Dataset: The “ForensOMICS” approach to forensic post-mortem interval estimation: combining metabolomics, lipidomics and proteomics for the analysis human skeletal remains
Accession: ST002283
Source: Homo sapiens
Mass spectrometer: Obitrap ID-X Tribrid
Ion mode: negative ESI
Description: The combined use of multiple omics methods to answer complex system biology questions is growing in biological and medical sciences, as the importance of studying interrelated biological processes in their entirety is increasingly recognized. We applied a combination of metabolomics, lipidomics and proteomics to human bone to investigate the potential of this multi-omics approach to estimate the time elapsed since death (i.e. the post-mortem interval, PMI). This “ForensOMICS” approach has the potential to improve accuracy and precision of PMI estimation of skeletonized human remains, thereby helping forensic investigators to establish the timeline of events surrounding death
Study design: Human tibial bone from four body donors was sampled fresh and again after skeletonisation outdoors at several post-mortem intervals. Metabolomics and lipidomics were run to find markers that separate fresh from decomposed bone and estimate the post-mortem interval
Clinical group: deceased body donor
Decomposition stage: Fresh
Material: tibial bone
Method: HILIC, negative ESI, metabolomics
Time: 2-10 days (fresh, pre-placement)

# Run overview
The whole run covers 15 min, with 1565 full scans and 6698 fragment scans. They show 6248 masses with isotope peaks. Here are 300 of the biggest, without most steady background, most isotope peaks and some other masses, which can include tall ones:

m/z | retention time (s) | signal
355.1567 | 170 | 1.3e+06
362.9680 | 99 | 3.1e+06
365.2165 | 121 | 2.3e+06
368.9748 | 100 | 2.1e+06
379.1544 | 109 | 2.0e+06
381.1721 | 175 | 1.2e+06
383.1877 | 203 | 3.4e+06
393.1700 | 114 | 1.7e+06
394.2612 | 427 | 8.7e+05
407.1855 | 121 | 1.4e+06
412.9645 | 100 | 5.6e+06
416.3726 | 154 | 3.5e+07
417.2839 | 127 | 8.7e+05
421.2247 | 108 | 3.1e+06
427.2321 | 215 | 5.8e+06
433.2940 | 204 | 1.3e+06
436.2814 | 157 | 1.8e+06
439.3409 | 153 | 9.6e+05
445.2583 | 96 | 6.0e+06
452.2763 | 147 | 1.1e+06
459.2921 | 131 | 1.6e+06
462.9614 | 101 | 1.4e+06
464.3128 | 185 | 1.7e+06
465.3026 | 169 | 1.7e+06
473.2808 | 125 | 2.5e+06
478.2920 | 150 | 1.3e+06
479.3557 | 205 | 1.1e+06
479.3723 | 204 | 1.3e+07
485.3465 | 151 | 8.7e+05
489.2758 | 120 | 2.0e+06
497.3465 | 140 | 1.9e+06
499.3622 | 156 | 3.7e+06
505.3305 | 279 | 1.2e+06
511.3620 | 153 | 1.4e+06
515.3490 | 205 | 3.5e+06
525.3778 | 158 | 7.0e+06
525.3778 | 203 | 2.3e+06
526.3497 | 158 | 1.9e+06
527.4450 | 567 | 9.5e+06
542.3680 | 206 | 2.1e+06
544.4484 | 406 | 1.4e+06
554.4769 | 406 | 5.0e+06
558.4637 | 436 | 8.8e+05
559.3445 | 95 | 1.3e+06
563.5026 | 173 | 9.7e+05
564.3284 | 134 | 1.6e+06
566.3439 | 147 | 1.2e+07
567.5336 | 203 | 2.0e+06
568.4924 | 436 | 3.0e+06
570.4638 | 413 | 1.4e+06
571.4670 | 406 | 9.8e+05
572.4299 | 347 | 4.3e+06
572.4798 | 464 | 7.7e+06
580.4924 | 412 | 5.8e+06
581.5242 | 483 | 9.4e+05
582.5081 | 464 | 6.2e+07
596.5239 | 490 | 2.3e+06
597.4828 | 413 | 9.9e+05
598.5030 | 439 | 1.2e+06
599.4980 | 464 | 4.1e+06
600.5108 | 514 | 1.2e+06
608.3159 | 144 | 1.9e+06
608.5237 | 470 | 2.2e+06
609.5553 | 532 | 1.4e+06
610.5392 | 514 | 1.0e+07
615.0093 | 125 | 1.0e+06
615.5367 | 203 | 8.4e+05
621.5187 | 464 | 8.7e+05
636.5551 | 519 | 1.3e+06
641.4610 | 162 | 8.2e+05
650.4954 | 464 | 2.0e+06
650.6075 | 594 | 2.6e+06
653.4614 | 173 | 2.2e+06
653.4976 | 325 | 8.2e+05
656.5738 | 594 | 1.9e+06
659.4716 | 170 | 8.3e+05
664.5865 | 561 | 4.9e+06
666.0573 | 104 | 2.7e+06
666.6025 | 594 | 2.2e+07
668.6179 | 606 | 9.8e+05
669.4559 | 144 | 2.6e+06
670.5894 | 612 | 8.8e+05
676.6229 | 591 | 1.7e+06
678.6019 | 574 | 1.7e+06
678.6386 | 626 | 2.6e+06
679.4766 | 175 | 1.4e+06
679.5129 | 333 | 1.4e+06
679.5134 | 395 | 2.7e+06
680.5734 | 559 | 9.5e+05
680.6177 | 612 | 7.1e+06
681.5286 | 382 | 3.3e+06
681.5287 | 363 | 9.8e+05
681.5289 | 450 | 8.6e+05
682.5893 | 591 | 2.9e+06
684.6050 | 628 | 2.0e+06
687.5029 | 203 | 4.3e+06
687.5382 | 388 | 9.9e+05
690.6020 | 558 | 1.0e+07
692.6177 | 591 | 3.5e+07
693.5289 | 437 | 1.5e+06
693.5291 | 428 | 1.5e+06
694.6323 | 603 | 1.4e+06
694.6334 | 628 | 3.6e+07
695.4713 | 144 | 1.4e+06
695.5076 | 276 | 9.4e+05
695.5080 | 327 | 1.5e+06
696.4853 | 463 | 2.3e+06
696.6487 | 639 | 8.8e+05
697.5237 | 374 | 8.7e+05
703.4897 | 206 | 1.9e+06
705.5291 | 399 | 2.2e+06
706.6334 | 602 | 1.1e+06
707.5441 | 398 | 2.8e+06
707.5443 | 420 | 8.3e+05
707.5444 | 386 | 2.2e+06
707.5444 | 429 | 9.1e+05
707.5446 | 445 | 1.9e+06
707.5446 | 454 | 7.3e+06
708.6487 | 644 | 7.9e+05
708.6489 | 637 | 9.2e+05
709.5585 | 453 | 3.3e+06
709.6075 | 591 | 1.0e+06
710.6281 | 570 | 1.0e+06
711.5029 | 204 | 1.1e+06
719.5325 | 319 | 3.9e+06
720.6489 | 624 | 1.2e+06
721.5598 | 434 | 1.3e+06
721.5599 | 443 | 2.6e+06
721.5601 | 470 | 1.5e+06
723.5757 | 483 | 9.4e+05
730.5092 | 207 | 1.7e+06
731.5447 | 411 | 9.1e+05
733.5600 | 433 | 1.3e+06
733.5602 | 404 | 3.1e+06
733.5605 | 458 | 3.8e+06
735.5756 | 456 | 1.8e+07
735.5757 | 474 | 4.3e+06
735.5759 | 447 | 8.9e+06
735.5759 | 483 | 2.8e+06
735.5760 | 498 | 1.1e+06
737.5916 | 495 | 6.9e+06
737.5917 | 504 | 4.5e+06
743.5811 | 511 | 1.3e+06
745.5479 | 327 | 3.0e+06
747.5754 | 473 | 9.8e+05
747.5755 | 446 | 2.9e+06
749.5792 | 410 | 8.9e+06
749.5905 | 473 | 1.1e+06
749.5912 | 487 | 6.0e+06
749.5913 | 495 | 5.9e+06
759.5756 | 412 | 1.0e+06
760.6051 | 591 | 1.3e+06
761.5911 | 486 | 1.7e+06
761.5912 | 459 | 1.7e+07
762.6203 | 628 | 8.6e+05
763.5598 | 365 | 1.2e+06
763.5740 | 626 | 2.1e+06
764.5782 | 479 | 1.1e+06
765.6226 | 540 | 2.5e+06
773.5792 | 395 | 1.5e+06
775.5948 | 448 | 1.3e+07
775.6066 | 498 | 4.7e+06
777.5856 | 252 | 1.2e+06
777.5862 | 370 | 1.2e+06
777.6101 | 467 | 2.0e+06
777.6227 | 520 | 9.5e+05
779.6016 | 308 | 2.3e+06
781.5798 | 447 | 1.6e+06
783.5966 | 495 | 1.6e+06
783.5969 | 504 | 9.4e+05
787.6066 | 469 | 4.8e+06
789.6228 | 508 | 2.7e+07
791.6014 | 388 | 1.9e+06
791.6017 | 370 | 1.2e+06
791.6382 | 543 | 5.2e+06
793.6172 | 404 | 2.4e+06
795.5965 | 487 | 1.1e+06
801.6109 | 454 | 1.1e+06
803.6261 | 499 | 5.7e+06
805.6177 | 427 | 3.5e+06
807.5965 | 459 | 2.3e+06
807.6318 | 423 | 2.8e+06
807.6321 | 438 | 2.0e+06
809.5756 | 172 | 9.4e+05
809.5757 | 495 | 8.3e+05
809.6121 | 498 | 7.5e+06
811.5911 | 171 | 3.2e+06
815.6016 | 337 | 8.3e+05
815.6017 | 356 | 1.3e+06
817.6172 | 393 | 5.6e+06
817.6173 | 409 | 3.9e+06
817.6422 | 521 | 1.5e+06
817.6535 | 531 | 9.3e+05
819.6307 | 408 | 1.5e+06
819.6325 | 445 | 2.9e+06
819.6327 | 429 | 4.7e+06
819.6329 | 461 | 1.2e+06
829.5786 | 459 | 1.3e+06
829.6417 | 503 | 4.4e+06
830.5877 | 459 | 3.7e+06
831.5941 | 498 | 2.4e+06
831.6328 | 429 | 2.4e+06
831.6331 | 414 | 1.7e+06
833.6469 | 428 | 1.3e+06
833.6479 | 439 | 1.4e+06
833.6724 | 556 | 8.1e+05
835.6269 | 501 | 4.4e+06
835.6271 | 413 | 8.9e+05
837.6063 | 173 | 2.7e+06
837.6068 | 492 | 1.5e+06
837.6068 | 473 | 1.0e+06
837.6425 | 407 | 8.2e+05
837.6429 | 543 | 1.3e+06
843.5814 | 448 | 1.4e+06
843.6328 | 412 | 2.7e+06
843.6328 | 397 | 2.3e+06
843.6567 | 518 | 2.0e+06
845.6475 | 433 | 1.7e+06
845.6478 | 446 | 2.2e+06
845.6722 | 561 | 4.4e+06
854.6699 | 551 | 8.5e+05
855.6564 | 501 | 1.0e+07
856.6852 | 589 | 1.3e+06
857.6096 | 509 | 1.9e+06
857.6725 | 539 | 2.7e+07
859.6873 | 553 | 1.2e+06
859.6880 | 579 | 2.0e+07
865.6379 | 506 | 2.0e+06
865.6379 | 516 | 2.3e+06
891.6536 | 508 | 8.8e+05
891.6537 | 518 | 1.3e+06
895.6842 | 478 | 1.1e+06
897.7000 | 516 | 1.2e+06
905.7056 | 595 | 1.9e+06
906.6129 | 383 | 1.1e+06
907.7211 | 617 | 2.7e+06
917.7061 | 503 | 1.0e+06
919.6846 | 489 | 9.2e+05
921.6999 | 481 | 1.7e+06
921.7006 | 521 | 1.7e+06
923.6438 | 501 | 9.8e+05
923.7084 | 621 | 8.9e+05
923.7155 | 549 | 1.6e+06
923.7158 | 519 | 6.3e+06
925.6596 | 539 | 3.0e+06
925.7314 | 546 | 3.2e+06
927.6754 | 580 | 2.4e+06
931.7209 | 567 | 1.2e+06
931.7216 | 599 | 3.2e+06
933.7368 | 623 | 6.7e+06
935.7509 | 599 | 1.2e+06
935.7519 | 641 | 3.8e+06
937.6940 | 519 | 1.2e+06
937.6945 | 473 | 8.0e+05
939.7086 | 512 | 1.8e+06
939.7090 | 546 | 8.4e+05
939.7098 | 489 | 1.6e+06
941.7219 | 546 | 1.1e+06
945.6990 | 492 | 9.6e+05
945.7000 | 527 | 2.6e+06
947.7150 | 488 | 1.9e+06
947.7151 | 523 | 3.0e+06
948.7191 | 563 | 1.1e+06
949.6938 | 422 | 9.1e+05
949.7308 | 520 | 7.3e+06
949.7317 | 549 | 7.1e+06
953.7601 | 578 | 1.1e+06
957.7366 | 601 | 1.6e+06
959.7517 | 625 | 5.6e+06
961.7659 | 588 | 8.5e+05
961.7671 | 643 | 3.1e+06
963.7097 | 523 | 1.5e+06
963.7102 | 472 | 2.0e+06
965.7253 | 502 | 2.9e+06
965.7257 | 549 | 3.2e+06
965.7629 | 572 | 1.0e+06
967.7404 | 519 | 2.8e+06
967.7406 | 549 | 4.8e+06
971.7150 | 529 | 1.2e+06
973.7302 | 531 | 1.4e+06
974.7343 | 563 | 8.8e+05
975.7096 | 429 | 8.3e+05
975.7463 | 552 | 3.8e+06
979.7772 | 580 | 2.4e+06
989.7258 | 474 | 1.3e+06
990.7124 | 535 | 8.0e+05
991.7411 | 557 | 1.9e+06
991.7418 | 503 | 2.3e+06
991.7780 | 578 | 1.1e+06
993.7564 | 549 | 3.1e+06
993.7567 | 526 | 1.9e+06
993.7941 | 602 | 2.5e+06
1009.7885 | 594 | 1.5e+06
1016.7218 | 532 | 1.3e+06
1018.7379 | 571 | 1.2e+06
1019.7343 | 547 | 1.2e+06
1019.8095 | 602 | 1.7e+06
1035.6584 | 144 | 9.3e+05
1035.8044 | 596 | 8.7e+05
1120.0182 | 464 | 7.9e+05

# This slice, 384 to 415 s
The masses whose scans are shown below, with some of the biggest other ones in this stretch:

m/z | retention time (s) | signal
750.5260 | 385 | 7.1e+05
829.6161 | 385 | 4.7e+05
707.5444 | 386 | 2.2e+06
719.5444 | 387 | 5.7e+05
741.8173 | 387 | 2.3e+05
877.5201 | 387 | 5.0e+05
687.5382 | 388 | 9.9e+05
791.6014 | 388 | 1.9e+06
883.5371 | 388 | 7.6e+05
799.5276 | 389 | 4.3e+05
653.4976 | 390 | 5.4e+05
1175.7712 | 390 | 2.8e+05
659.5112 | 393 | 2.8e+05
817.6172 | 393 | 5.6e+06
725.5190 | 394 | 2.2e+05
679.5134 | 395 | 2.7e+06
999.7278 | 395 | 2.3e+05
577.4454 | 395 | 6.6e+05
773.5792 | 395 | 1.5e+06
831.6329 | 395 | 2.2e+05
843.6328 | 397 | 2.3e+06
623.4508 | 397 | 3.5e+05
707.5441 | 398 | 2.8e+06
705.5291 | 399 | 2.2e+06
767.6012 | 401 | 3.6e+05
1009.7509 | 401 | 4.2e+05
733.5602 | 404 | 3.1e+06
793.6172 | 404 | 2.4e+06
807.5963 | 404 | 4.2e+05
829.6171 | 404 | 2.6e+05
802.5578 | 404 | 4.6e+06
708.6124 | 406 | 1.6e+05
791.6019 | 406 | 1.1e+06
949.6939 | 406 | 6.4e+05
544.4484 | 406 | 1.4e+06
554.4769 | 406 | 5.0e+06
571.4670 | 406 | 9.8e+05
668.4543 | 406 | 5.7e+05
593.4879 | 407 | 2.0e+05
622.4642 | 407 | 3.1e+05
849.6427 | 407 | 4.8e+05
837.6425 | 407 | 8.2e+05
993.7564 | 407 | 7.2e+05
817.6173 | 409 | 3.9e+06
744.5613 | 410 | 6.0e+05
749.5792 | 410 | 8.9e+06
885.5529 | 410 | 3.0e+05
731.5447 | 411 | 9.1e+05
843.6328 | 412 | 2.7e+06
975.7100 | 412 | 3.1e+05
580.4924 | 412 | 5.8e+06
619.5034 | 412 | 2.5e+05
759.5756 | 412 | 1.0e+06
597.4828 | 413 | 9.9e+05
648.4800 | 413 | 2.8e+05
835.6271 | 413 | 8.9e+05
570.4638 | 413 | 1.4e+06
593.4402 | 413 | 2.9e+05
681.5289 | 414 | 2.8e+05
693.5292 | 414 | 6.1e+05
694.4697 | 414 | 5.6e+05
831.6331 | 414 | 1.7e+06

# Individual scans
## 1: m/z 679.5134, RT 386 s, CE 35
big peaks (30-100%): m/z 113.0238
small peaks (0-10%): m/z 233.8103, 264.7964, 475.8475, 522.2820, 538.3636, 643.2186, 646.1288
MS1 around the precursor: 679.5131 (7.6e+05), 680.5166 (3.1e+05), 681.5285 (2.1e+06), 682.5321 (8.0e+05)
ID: Composition C40H71O8-; not identified further. (p = 0.98).
Assigned peaks:
- m/z 113.0238 C5H5O3-

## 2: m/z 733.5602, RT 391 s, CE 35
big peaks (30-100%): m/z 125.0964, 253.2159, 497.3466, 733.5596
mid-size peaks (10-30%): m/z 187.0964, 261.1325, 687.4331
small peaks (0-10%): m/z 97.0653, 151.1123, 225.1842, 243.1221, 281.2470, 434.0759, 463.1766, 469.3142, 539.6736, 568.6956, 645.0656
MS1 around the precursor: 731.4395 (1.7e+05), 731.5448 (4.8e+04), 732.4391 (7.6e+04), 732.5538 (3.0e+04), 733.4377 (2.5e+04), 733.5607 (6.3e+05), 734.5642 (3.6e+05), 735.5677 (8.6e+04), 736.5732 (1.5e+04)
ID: Tentative composition C44H77O8-. (p = 0.90). Class: Glycerolipids.
Assigned peaks:
- m/z 733.5596 C44H77O8- (precursor)
- m/z 497.3466 C28H49O7-
- m/z 469.3142 C26H45O7-
- m/z 281.2470 C18H33O2-
- m/z 261.1325 C12H21O6-
- m/z 253.2159 C16H29O2-
- m/z 243.1221 C12H19O5-
- m/z 225.1842 C14H25O2-
- m/z 187.0964 C9H15O4-
- m/z 151.1123 C10H15O-
- m/z 125.0964 C8H13O-
- m/z 97.0653 C6H9O-

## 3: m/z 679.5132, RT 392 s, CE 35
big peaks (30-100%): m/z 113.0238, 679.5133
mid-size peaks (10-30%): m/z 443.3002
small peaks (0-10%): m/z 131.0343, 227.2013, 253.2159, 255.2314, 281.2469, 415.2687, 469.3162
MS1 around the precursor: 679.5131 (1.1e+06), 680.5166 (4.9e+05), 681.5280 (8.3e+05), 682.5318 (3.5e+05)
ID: Composition C40H71O8-; not identified further. (p = 0.97). Class: Glycerolipids.
Assigned peaks:
- m/z 679.5133 C40H71O8- (precursor)
- m/z 443.3002 C24H43O7-
- m/z 415.2687 C22H39O7-
- m/z 281.2469 C18H33O2-
- m/z 255.2314 C16H31O2-
- m/z 253.2159 C16H29O2-
- m/z 227.2013 C14H27O2-
- m/z 131.0343 C5H7O4-
- m/z 113.0238 C5H5O3-

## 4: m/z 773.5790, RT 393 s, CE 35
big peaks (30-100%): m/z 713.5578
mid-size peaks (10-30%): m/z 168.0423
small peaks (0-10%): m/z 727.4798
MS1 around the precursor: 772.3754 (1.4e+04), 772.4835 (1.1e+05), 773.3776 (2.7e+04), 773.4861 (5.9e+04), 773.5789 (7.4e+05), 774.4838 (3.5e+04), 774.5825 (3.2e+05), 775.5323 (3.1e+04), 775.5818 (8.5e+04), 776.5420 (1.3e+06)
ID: SM 36:2;O2, C41H81N2O6P, [M+HCOO]-; sphingomyelin by its class-specific fragments.
Assigned peaks:
- m/z 713.5578 C40H78N2O6P- loss of C2H4O2
- m/z 168.0423 C4H11NO4P-

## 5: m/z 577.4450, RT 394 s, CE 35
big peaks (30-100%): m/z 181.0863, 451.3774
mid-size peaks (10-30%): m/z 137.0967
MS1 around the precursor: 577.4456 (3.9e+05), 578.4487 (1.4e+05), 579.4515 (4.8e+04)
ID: Formula only (level 4): C35H62O6, [M-H]-.
Assigned peaks:
- m/z 451.3774 C28H51O4- loss of C7H10O2
- m/z 181.0863 C10H13O3-
- m/z 137.0967 C9H13O-

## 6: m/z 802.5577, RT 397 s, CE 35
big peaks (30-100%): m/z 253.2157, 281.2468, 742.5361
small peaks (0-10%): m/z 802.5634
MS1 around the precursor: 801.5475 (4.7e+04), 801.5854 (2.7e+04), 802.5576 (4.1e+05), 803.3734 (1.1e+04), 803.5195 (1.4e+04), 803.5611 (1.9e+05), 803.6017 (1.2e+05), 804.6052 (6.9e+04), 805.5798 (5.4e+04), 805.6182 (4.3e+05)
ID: Level 3: PC 16:1_18:1 | C42H80NO8P | [M+HCOO]-.
Assigned peaks:
- m/z 802.5634 C43H81NO10P- (precursor)
- m/z 742.5361 C41H77NO8P- loss of C2H4O2
- m/z 281.2468 C18H33O2-
- m/z 253.2157 C16H29O2-

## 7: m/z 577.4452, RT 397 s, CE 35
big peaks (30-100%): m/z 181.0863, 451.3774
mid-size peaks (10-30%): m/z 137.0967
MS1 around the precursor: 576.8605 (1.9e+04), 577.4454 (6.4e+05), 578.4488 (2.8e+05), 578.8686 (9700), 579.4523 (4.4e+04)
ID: Formula only (level 4): C35H62O6, [M-H]-.
Assigned peaks:
- m/z 451.3774 C28H51O4- loss of C7H10O2
- m/z 181.0863 C10H13O3-
- m/z 137.0967 C9H13O-

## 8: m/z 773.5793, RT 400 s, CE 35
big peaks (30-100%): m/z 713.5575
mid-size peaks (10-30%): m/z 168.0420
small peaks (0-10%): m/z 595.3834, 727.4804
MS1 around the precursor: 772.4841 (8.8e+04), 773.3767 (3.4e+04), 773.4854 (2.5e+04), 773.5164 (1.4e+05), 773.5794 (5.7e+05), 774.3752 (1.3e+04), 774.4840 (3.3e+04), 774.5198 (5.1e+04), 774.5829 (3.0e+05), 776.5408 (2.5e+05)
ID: [M+HCOO]- of SM 36:2;O2, C41H81N2O6P (rule-based lipid annotation). Only the total of carbons and double bonds is known.
Assigned peaks:
- m/z 713.5575 C40H78N2O6P- loss of C2H4O2
- m/z 168.0420 C4H11NO4P-

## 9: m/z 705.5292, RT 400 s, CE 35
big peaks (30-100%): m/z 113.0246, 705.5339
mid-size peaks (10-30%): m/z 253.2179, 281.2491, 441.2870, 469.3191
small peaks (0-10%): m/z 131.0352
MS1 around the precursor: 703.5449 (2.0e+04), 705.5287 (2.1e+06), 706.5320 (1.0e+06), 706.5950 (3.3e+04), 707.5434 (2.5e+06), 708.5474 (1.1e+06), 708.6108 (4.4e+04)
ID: Tentative composition C42H73O8-.
Assigned peaks:
- m/z 705.5339 C42H73O8- (precursor)
- m/z 131.0352 C5H7O4-
- m/z 113.0246 C5H5O3-

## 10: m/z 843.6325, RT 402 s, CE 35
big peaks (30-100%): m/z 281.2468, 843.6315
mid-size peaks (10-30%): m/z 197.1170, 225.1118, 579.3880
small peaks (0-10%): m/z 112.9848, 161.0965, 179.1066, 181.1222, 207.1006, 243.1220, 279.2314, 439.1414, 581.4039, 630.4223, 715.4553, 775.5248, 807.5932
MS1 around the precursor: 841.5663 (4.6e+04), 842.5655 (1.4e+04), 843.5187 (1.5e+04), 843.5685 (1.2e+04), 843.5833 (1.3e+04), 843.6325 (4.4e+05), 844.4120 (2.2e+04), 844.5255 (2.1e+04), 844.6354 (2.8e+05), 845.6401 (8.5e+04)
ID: Tentative composition C51H87O9-.
Assigned peaks:
- m/z 843.6315 C51H87O9- (precursor)
- m/z 581.4039 C33H57O8-
- m/z 579.3880 C33H55O8-
- m/z 281.2468 C18H33O2-
- m/z 279.2314 C18H31O2-
- m/z 243.1220 C12H19O5-
- m/z 225.1118 C12H17O4-
- m/z 207.1006 C12H15O3-
- m/z 197.1170 C11H17O3-
- m/z 181.1222 C11H17O2-
- m/z 179.1066 C11H15O2-
- m/z 161.0965 C11H13O-

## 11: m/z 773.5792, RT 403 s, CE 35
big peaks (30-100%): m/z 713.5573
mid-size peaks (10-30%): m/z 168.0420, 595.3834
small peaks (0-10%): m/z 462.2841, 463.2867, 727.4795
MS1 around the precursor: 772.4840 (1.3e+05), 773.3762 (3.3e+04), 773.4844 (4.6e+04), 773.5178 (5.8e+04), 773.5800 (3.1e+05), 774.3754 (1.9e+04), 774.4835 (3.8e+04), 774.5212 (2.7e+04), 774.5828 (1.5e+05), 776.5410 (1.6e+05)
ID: Lipid: SM 36:2;O2 (C41H81N2O6P, [M+HCOO]-).
Assigned peaks:
- m/z 713.5573 C40H78N2O6P- loss of C2H4O2
- m/z 168.0420 C4H11NO4P-

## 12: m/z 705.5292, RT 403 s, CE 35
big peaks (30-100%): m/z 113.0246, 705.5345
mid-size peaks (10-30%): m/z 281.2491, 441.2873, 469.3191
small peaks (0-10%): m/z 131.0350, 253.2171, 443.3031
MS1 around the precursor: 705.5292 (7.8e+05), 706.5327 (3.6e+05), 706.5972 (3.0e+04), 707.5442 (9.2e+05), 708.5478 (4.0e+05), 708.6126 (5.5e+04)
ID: Tentative composition C42H73O8-.
Assigned peaks:
- m/z 705.5345 C42H73O8- (precursor)
- m/z 131.0350 C5H7O4-
- m/z 113.0246 C5H5O3-

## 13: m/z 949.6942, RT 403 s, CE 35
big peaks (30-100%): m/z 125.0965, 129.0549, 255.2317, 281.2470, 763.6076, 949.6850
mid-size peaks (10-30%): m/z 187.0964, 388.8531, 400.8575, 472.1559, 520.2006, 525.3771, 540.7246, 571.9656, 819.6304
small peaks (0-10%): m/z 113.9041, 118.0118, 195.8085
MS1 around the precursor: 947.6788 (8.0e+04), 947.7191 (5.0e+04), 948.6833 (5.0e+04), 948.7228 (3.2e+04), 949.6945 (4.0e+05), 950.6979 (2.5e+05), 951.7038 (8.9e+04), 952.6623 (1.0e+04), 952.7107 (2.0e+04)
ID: No formula scored well. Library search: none.

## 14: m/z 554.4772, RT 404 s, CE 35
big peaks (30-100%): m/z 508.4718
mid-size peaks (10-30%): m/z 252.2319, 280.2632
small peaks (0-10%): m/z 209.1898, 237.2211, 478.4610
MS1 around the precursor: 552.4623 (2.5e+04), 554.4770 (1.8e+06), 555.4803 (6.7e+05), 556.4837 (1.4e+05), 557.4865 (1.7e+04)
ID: Composition C33H64NO5-; not identified further. (p = 1.00). Class: Sphingolipids.
Assigned peaks:
- m/z 508.4718 C32H62NO3- loss of CH2O2
- m/z 478.4610 C31H60NO2- loss of C2H4O3
- m/z 280.2632 C18H34NO-
- m/z 252.2319 C16H30NO-
- m/z 237.2211 C16H29O-
- m/z 209.1898 C14H25O-

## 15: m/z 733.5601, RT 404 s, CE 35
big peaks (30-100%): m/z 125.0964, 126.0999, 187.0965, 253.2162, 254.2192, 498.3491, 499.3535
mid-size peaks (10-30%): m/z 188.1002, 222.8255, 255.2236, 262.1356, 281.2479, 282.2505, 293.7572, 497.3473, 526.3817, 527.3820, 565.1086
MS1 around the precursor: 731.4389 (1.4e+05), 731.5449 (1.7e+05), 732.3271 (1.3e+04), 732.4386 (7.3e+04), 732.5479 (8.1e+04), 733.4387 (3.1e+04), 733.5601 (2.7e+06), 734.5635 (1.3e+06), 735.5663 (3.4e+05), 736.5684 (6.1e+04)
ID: Tentative composition C44H77O8-.

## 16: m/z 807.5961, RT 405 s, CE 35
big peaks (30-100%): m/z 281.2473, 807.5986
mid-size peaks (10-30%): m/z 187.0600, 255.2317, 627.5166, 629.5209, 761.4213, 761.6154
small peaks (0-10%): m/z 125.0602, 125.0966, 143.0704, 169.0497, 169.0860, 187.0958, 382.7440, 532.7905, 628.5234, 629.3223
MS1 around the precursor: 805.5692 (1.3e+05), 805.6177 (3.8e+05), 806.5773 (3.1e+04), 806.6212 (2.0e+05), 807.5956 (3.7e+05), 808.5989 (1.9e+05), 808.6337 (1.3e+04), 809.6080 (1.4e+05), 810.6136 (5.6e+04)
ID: No formula scored well. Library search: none.

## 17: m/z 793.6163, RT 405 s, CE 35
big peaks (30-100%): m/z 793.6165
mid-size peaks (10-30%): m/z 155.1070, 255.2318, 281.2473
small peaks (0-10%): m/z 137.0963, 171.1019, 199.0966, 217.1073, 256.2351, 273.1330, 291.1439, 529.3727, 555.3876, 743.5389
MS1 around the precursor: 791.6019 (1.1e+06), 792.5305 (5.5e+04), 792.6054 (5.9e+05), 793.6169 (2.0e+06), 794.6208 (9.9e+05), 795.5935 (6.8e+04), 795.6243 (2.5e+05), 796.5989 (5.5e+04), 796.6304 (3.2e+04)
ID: Tentative composition C47H85O9-.
Assigned peaks:
- m/z 793.6165 C47H85O9- (precursor)
- m/z 555.3876 C31H55O8-
- m/z 529.3727 C29H53O8-
- m/z 291.1439 C13H23O7-
- m/z 281.2473 C18H33O2-
- m/z 273.1330 C13H21O6-
- m/z 255.2318 C16H31O2-
- m/z 217.1073 C10H17O5-
- m/z 199.0966 C10H15O4-
- m/z 171.1019 C9H15O3-
- m/z 155.1070 C9H15O2-
- m/z 137.0963 C9H13O-

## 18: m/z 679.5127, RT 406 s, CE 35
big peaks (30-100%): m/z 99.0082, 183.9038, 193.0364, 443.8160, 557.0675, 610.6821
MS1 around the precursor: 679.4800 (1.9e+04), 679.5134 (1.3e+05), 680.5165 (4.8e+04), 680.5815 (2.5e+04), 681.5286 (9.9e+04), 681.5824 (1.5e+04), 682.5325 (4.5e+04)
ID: Tentative composition C40H71O8-. Some main peaks are unassigned, so the spectrum may be mixed.

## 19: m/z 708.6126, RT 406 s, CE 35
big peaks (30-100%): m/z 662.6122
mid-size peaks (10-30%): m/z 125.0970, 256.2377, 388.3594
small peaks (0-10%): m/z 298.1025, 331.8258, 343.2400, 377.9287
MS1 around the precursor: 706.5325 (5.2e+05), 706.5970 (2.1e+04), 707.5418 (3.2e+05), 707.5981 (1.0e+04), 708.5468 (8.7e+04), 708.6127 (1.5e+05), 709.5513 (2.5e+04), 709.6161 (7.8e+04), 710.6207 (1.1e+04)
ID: Tentative composition C43H82NO6-. This scan alone may not settle the call.

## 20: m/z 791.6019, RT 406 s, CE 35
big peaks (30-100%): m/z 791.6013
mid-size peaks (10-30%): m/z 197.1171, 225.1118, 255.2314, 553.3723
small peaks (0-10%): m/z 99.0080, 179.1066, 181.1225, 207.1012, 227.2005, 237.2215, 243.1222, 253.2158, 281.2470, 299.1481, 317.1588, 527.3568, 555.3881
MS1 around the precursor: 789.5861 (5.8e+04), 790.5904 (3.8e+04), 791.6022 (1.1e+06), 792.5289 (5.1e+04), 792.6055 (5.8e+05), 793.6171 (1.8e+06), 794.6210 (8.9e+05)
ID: Tentative composition C47H83O9-. (p = 0.67).
Assigned peaks:
- m/z 791.6013 C47H83O9- (precursor)
- m/z 555.3881 C31H55O8-
- m/z 553.3723 C31H53O8-
- m/z 527.3568 C29H51O8-
- m/z 317.1588 C15H25O7-
- m/z 299.1481 C15H23O6-
- m/z 281.2470 C18H33O2-
- m/z 255.2314 C16H31O2-
- m/z 253.2158 C16H29O2-
- m/z 243.1222 C12H19O5-
- m/z 237.2215 C16H29O-
- m/z 227.2005 C14H27O2-
- m/z 225.1118 C12H17O4-
- m/z 207.1012 C12H15O3-
- m/z 197.1171 C11H17O3-
- m/z 181.1225 C11H17O2-
- m/z 179.1066 C11H15O2-
- m/z 99.0080 C4H3O3-

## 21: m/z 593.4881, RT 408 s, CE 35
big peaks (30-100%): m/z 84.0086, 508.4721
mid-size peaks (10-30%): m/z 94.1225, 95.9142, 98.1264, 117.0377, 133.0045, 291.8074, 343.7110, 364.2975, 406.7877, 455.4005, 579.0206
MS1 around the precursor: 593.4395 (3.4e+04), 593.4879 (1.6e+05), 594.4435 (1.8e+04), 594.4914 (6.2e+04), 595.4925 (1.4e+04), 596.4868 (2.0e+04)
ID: Tentative formulas, best first: C35H65N2O5- 0.24. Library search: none.

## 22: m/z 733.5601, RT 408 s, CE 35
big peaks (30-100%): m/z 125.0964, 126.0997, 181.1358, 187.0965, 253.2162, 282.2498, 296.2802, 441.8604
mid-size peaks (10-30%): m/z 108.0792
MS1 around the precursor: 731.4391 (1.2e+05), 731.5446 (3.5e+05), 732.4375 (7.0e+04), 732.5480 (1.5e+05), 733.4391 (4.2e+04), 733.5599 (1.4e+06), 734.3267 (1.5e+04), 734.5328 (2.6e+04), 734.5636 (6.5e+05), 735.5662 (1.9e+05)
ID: Tentative composition C44H77O8-. Some main peaks are unassigned, so the spectrum may be mixed.

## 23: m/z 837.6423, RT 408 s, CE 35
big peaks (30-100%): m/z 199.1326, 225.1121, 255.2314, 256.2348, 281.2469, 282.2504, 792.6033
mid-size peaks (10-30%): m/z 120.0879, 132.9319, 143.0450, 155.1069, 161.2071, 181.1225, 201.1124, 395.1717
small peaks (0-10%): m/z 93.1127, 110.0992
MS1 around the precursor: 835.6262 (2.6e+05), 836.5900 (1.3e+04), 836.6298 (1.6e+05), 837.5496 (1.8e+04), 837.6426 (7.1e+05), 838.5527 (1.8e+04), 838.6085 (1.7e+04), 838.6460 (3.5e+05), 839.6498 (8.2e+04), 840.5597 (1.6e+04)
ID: No formula scored well. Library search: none.

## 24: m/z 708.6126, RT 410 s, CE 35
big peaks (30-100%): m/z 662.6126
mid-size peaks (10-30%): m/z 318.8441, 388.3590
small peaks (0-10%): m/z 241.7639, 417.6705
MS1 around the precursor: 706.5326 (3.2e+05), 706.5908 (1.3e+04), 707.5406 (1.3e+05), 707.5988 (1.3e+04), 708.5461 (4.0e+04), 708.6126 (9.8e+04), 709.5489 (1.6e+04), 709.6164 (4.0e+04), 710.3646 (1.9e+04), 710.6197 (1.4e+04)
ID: Tentative composition C43H82NO6-.

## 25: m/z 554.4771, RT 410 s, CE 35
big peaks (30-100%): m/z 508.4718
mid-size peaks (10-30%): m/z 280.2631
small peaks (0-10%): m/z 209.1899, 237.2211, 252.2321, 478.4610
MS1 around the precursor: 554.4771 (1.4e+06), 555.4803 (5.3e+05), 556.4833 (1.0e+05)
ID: Composition C33H64NO5-; not identified further. (p = 1.00). Class: Sphingolipids.
Assigned peaks:
- m/z 508.4718 C32H62NO3- loss of CH2O2
- m/z 478.4610 C31H60NO2- loss of C2H4O3
- m/z 280.2631 C18H34NO-
- m/z 252.2321 C16H30NO-
- m/z 237.2211 C16H29O-
- m/z 209.1899 C14H25O-

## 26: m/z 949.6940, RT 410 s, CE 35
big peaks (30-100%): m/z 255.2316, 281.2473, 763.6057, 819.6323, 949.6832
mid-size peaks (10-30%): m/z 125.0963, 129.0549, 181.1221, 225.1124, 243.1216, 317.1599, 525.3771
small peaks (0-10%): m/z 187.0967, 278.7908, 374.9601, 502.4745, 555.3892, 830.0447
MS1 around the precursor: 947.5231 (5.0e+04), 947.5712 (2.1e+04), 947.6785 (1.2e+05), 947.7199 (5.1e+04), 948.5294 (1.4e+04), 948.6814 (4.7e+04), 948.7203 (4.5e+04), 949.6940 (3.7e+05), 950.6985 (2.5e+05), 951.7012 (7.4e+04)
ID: No formula scored well. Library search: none.

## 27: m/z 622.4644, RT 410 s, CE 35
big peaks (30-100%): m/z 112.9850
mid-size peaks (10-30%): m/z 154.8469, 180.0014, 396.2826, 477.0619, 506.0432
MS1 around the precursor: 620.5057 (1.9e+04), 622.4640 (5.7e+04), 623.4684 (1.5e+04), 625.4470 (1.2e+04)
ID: Comes out with scan 14, and together they fit one molecule, C32H63NO3, as [M+HCOO]- there and [M+HCOO+HCOONa]- here. The ion is then C34H65NNaO7-.
Assigned peaks:
- m/z 112.9850 C2H2NaO4-

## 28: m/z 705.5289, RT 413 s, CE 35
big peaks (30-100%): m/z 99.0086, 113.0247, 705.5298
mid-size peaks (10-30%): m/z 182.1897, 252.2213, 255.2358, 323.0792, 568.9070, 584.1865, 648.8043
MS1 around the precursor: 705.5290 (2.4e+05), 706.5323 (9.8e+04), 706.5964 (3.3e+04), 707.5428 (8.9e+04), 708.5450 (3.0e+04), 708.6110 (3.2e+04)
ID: Tentative composition C42H73O8-.

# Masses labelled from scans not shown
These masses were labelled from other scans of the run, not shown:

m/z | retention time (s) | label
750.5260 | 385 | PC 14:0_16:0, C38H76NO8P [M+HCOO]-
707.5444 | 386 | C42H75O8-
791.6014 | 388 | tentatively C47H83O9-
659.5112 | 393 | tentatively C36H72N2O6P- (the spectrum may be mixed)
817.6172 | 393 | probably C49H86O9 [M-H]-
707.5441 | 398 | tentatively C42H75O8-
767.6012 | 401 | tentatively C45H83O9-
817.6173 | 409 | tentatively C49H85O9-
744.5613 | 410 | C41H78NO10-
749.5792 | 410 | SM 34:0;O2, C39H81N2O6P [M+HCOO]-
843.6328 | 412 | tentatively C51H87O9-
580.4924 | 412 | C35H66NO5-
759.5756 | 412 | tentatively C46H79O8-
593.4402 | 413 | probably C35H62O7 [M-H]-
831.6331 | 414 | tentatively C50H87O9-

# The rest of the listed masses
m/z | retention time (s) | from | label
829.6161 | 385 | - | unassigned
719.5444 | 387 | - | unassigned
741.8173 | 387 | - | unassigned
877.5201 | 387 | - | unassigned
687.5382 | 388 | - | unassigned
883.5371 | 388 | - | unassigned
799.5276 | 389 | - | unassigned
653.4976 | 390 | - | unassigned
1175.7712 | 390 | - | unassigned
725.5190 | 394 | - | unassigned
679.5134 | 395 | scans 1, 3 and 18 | C40H71O8-
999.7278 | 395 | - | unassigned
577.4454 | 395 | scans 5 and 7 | probably C35H62O6 [M-H]-
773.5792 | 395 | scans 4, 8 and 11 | SM 36:2;O2, C41H81N2O6P [M+HCOO]-
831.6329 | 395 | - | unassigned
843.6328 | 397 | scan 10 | tentatively C51H87O9-
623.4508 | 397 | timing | probably [M+HCOO]- of the molecule that gives 577.4454 (C35H62O6)
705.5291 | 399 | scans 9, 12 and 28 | tentatively C42H73O8-
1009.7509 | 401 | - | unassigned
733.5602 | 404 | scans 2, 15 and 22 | tentatively C44H77O8-
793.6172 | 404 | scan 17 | tentatively C47H85O9-
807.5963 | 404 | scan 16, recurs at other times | unassigned (perhaps background, or a peak's tail)
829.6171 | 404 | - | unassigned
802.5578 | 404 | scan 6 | PC 16:1_18:1, C42H80NO8P [M+HCOO]-
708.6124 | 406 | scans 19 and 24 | tentatively C43H82NO6-
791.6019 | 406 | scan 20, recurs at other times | tentatively C47H83O9- (perhaps background, or a peak's tail)
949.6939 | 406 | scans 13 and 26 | unassigned
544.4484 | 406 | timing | probably [M+Cl]- of the molecule that gives 554.4769 (C32H63NO3)
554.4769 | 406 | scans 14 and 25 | C33H64NO5-, which with 544.4484, 571.4670 and 622.4642 fits [M+HCOO]- of C32H63NO3
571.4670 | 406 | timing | probably [M+NO3]- of the molecule that gives 554.4769 (C32H63NO3)
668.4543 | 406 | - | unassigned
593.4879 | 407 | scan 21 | unassigned
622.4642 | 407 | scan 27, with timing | probably [M+HCOO+HCOONa]- of the molecule that gives 554.4769 (C32H63NO3)
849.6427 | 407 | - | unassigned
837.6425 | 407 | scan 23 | unassigned
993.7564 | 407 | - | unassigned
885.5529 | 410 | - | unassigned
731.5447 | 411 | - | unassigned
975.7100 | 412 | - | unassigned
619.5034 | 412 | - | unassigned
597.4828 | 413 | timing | probably [M+NO3]- of the molecule that gives 580.4924 (C34H65NO3)
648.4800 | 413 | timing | probably [M+HCOO+HCOONa]- of the molecule that gives 580.4924 (C34H65NO3)
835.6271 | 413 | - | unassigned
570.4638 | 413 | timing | probably [M+Cl]- of the molecule that gives 580.4924 (C34H65NO3)
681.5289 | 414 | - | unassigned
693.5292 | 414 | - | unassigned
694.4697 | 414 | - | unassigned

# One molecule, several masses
- At 395 s, 2 masses probably come from one molecule, C35H62O6: 577.4454 [M-H]- and 623.4508 [M+HCOO]-.
- At 406 s, 4 masses probably come from one molecule, C32H63NO3: 554.4769 [M+HCOO]-, 544.4484 [M+Cl]-, 571.4670 [M+NO3]- and 622.4642 [M+HCOO+HCOONa]-.
- At 412 s, 4 masses probably come from one molecule, C34H65NO3: 580.4924 [M+HCOO]-, 570.4638 [M+Cl]-, 597.4828 [M+NO3]- and 648.4800 [M+HCOO+HCOONa]-.